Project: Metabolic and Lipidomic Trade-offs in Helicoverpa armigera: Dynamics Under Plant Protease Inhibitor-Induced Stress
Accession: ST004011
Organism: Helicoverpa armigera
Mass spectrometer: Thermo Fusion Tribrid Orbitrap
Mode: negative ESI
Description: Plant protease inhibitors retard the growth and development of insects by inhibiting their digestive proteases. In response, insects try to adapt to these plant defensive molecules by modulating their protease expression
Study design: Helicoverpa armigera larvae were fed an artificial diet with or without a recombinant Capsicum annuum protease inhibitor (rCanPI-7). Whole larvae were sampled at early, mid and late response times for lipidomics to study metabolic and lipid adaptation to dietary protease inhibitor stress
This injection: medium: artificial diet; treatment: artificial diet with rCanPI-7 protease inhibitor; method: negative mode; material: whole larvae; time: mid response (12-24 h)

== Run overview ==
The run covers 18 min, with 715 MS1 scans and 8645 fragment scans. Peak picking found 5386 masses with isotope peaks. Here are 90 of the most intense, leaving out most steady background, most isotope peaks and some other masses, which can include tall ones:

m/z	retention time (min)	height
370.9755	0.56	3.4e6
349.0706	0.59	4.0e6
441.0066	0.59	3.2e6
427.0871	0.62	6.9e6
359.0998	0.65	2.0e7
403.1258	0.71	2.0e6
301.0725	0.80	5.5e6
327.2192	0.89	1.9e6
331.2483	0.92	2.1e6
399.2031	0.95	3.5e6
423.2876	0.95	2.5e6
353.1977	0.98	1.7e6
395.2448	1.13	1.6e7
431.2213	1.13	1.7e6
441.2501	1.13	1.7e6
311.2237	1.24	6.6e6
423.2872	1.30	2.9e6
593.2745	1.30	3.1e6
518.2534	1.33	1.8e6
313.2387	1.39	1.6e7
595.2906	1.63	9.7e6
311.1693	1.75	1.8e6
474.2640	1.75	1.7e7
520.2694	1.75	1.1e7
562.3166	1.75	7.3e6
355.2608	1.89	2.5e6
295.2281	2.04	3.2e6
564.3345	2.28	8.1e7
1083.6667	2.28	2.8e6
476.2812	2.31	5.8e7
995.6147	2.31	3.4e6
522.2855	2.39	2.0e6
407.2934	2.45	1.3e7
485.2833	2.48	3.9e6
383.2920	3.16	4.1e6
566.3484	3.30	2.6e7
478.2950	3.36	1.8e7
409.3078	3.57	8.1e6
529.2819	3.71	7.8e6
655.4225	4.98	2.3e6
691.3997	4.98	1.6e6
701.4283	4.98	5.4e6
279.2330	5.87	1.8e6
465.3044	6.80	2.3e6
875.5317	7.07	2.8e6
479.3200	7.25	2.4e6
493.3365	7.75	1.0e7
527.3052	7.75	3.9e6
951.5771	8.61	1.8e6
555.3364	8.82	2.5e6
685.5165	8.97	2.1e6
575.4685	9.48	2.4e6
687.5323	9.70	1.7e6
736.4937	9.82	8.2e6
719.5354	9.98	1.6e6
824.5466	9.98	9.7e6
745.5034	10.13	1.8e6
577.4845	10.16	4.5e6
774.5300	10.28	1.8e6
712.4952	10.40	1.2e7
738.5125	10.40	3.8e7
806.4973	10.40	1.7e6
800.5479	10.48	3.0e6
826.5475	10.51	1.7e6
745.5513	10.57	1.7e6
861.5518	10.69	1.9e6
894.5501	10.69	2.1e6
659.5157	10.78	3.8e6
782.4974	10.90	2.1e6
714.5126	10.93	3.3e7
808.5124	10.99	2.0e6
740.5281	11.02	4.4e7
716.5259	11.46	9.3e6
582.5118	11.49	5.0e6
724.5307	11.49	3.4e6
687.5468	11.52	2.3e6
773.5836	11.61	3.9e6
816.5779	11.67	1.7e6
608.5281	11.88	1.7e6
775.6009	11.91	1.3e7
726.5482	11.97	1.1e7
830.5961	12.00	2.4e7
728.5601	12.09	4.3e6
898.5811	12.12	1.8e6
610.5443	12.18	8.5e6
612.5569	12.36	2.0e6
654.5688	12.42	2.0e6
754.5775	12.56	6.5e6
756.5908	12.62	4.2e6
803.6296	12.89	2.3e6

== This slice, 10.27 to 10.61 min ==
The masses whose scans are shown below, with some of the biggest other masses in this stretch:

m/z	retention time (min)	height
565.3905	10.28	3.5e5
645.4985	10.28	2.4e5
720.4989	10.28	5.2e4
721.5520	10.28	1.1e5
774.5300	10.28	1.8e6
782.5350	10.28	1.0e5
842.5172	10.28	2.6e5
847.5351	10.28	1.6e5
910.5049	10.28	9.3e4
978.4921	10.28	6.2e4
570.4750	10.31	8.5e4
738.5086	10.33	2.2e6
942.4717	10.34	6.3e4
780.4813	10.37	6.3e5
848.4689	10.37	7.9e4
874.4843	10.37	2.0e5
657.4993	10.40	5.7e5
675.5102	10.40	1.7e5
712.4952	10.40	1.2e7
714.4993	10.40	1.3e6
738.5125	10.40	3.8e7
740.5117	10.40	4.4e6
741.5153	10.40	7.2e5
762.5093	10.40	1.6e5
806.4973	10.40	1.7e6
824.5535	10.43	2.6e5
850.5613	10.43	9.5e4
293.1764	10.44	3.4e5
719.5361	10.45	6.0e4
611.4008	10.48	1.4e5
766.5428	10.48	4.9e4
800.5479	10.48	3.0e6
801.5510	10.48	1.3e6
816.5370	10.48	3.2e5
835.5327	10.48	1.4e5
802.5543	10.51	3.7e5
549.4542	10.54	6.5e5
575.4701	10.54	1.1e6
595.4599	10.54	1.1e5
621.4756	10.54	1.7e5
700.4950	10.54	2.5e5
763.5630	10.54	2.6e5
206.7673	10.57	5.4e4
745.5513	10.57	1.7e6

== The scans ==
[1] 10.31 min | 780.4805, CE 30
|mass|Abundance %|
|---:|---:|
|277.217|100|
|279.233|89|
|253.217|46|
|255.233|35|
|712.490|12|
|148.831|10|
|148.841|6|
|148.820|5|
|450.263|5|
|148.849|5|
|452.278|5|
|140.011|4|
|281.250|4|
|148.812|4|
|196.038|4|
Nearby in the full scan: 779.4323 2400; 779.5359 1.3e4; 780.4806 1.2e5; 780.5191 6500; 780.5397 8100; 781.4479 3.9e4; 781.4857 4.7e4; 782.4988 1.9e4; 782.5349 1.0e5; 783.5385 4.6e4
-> Lipid PE 34:3 (C39H72NO8P, [M-H+HCOONa]-); chains and positions are not fixed. This ion alone may not settle the call. Confidence 0.93.
Fragment ions: m/z 253.217 C16H29O2-; m/z 255.233 C16H31O2-; m/z 277.217 C18H29O2-; m/z 279.233 C18H31O2-

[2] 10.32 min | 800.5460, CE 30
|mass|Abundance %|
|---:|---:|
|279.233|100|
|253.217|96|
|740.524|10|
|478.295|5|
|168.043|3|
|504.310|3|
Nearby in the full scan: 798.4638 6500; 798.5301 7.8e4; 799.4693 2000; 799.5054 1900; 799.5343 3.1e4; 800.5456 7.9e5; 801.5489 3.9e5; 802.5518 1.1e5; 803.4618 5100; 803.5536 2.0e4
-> The fragments point to phosphatidylcholine: PC 16:1_18:2, C42H78NO8P, [M+HCOO]-.
Fragment ions: m/z 253.217 C16H29O2-; m/z 279.233 C18H31O2-; m/z 478.295 C23H45NO7P-; m/z 740.524 C41H75NO8P- loss of C2H4O2

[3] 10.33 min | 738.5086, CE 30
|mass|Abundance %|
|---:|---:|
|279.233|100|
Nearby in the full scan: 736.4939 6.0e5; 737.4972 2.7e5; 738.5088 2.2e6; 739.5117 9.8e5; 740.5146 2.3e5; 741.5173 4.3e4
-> Ion C41H73NO8P-, likely [M-H]- of C41H74NO8P; structure open. Confidence 0.98. Likely class: Glycerophospholipids.
Fragment ions: m/z 279.233 C18H31O2-

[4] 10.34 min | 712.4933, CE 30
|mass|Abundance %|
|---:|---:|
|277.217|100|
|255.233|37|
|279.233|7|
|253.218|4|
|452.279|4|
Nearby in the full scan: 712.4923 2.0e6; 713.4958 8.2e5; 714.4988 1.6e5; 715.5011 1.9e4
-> Elutes with scan 1, and the two masses fit one molecule, C39H72NO8P, as [M-H+HCOONa]- there and [M-H]- here. Level 3: PE 16:0_18:3 | C39H72NO8P | [M-H]-.
Fragment ions: m/z 253.218 C16H29O2-; m/z 255.233 C16H31O2-; m/z 277.217 C18H29O2-; m/z 279.233 C18H31O2-

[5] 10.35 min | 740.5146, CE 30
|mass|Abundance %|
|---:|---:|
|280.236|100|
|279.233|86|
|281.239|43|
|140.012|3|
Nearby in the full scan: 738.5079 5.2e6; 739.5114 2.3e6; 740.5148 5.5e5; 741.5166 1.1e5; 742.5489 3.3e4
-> The ion is C41H73NO8P-. Confidence 0.94. Likely class: Glycerophospholipids. What was isolated is the M+2 isotope of that ion.

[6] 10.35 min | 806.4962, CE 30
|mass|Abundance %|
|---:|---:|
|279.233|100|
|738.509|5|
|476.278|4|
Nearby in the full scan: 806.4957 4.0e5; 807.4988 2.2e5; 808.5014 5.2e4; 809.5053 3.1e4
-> Probably PE 36:4, C41H74NO8P, as [M-H+HCOONa]-. This ion alone may not settle the call. Confidence 0.89.
Fragment ions: m/z 279.233 C18H31O2-

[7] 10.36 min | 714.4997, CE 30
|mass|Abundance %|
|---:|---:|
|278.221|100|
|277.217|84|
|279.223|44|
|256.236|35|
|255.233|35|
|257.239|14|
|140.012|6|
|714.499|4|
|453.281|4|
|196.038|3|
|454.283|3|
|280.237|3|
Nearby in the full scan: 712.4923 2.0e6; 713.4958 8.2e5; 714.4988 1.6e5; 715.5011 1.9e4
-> The ion is C39H71NO8P-. What was isolated is the M+2 isotope of that ion.

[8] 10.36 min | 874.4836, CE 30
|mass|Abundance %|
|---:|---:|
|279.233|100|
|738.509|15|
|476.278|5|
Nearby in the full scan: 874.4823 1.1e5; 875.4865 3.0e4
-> Best ion formula, uncertain: C45H74NNaO12P-. This ion alone may not settle the call. Confidence 0.67.
Fragment ions: m/z 279.233 C18H31O2-

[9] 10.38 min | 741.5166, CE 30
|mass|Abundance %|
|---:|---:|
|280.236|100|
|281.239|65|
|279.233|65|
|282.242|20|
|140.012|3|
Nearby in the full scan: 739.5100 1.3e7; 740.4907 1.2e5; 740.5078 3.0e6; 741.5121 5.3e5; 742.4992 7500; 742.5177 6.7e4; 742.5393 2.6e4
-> The ion is C38H75N2NaO8P-. This ion alone may not settle the call. Confidence 0.97.
Fragment ions: m/z 279.233 C18H31O2-

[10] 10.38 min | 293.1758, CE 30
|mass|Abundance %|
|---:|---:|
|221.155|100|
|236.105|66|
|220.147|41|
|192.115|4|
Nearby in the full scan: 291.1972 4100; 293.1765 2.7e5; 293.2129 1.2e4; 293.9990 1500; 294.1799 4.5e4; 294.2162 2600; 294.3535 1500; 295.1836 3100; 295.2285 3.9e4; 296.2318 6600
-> Level 4: C17H25O4-.
Fragment ions: m/z 220.147 C14H20O2-•; m/z 221.155 C14H21O2- loss of C3H4O2; m/z 236.105 C13H16O4-•

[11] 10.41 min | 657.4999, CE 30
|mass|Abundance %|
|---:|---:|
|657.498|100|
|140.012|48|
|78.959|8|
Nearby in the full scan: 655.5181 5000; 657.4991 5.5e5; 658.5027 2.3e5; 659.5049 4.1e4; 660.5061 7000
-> A weak lead: PE-Cer 34:1;O3, C36H73N2O7P, [M-H-H2O]-. This ion alone may not settle the call. Confidence 0.64.
Fragment ions: m/z 78.959 O3P-; m/z 140.012 C2H7NO4P-; m/z 657.498 precursor

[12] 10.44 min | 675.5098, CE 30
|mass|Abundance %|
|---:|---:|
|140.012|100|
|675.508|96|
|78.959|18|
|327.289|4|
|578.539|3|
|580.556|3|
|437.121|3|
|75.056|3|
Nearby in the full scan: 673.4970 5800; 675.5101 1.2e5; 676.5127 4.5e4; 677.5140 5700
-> Ion C36H72N2O7P-, likely [M-H]- of C36H73N2O7P; structure open. Confidence 0.78.
Fragment ions: m/z 78.959 O3P-; m/z 140.012 C2H7NO4P-; m/z 675.508 precursor

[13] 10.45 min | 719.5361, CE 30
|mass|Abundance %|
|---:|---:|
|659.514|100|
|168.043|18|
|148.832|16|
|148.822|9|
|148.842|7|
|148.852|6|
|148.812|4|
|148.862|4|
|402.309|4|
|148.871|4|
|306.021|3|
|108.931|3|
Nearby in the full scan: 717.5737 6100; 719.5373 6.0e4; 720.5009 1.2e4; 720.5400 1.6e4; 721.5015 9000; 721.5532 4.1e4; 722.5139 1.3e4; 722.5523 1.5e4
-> sphingomyelin; SM 32:1;O2; C37H75N2O6P; [M+HCOO]-. Sum composition; the individual chains are not resolved.
Fragment ions: m/z 168.043 C4H11NO4P-; m/z 659.514 C36H72N2O6P- loss of C2H4O2

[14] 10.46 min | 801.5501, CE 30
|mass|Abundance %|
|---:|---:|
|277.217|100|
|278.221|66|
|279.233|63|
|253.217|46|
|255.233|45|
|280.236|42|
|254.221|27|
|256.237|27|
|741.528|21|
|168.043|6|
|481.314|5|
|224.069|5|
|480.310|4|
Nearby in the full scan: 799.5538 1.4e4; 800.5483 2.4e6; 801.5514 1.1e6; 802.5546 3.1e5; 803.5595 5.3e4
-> Lipid PC 34:3 (C42H78NO8P, [M+HCOO]-); chains and positions are not fixed. What was isolated is the M+1 isotope of that ion. Confidence 0.91.

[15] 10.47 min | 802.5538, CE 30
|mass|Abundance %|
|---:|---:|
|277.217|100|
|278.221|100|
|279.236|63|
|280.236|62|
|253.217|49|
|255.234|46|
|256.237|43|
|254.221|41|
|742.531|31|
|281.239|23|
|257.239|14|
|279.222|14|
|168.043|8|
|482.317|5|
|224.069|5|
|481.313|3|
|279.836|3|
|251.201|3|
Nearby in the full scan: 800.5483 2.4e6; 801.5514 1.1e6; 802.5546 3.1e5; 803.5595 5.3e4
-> Best ion formula, uncertain: C43H79NO10P-. What was isolated is the M+2 isotope of that ion.

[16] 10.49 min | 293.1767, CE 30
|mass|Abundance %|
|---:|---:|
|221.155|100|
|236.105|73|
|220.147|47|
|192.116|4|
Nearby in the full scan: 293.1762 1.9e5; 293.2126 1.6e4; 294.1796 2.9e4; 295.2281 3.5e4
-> Precursor ion composition C17H25O4-; no structure assigned.
Fragment ions: m/z 220.147 C14H20O2-•; m/z 221.155 C14H21O2- loss of C3H4O2; m/z 236.105 C13H16O4-•

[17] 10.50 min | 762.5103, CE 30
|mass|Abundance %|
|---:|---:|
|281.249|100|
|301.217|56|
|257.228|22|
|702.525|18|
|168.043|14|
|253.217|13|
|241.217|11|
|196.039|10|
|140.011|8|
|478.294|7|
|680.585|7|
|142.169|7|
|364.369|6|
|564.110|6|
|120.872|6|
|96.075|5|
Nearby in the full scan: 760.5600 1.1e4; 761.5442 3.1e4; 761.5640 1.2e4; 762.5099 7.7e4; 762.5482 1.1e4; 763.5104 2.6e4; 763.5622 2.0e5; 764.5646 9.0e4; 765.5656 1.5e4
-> Lipid: PE 18:1_20:5 (C43H74NO8P, [M-H]-). Double-bond positions are not determined.
Fragment ions: m/z 140.011 C2H7NO4P-; m/z 168.043 C4H11NO4P-; m/z 196.039 C5H11NO5P-; m/z 241.217 C15H29O2-; m/z 253.217 C16H29O2-; m/z 257.228 C19H29-; m/z 281.249 C18H33O2-; m/z 301.217 C20H29O2-; m/z 478.294 C23H45NO7P-

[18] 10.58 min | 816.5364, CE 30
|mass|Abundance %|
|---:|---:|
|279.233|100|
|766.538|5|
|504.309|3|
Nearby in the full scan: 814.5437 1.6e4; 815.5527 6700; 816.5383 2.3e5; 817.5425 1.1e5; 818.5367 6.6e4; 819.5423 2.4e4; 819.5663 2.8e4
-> Best ion formula, uncertain: C44H80ClNO8P-. Confidence 0.66.
Fragment ions: m/z 279.233 C18H31O2-

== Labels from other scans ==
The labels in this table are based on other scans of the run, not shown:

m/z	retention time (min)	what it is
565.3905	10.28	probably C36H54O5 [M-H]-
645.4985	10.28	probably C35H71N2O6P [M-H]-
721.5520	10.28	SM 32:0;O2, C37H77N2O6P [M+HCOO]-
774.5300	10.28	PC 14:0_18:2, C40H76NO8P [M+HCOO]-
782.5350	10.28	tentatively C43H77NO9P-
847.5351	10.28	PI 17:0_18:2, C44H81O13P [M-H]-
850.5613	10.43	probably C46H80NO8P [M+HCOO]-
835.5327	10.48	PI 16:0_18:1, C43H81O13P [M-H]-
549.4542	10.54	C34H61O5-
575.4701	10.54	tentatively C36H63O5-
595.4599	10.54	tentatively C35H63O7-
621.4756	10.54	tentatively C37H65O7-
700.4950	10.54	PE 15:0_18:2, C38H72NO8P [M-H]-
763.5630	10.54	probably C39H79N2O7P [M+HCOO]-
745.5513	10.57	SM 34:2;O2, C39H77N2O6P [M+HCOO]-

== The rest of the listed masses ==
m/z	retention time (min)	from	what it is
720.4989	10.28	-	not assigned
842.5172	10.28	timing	probably [M+HCOO+HCOONa]- of the molecule that gives 774.5300 (PC 14:0_18:2)
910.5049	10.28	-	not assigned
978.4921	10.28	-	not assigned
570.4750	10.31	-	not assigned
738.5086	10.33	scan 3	probably C41H74NO8P [M-H]-
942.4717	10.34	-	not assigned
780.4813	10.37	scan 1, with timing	probably [M-H+HCOONa]- of the molecule that gives 712.4952 (PE 16:0_18:3)
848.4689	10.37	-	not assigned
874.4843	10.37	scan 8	tentatively C45H74NNaO12P-
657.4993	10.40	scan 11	tentatively PE-Cer 34:1;O3, C36H73N2O7P [M-H-H2O]-
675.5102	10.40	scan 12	probably C36H73N2O7P [M-H]-
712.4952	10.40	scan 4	PE 16:0_18:3, C39H72NO8P [M-H]-
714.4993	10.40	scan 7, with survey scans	probably an isotope peak of 712.4952
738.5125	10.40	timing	probably [M-H]- of the molecule that gives 806.4973 (likely PE 36:4)
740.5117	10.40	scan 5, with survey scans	probably an isotope peak of 738.5125
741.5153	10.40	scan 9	probably C38H75N2NaO8P-
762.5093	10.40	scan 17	PE 18:1_20:5, C43H74NO8P [M-H]-
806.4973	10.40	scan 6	likely PE 36:4, C41H74NO8P [M-H+HCOONa]-
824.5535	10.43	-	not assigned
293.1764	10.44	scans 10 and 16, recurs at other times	C17H25O4- (perhaps background, or a peak's tail)
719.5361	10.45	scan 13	SM 32:1;O2, C37H75N2O6P [M+HCOO]-
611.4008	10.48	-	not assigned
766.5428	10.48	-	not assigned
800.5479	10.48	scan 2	PC 16:1_18:2, C42H78NO8P [M+HCOO]-
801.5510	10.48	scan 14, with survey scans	probably an isotope peak of 800.5479
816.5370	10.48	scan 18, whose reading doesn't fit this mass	not assigned
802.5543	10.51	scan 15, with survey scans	probably an isotope peak of 800.5479
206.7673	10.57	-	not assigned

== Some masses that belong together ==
- At 10.28 min, 2 masses probably come from one molecule, PC 14:0_18:2 (C40H76NO8P): 774.5300 [M+HCOO]- and 842.5172 [M+HCOO+HCOONa]-.
- At 10.40 min, 2 masses probably come from one molecule, PE 16:0_18:3 (C39H72NO8P): 712.4952 [M-H]- and 780.4813 [M-H+HCOONa]-.
- At 10.40 min, 2 masses probably come from one molecule, likely PE 36:4 (C41H74NO8P): 806.4973 [M-H+HCOONa]- and 738.5125 [M-H]-.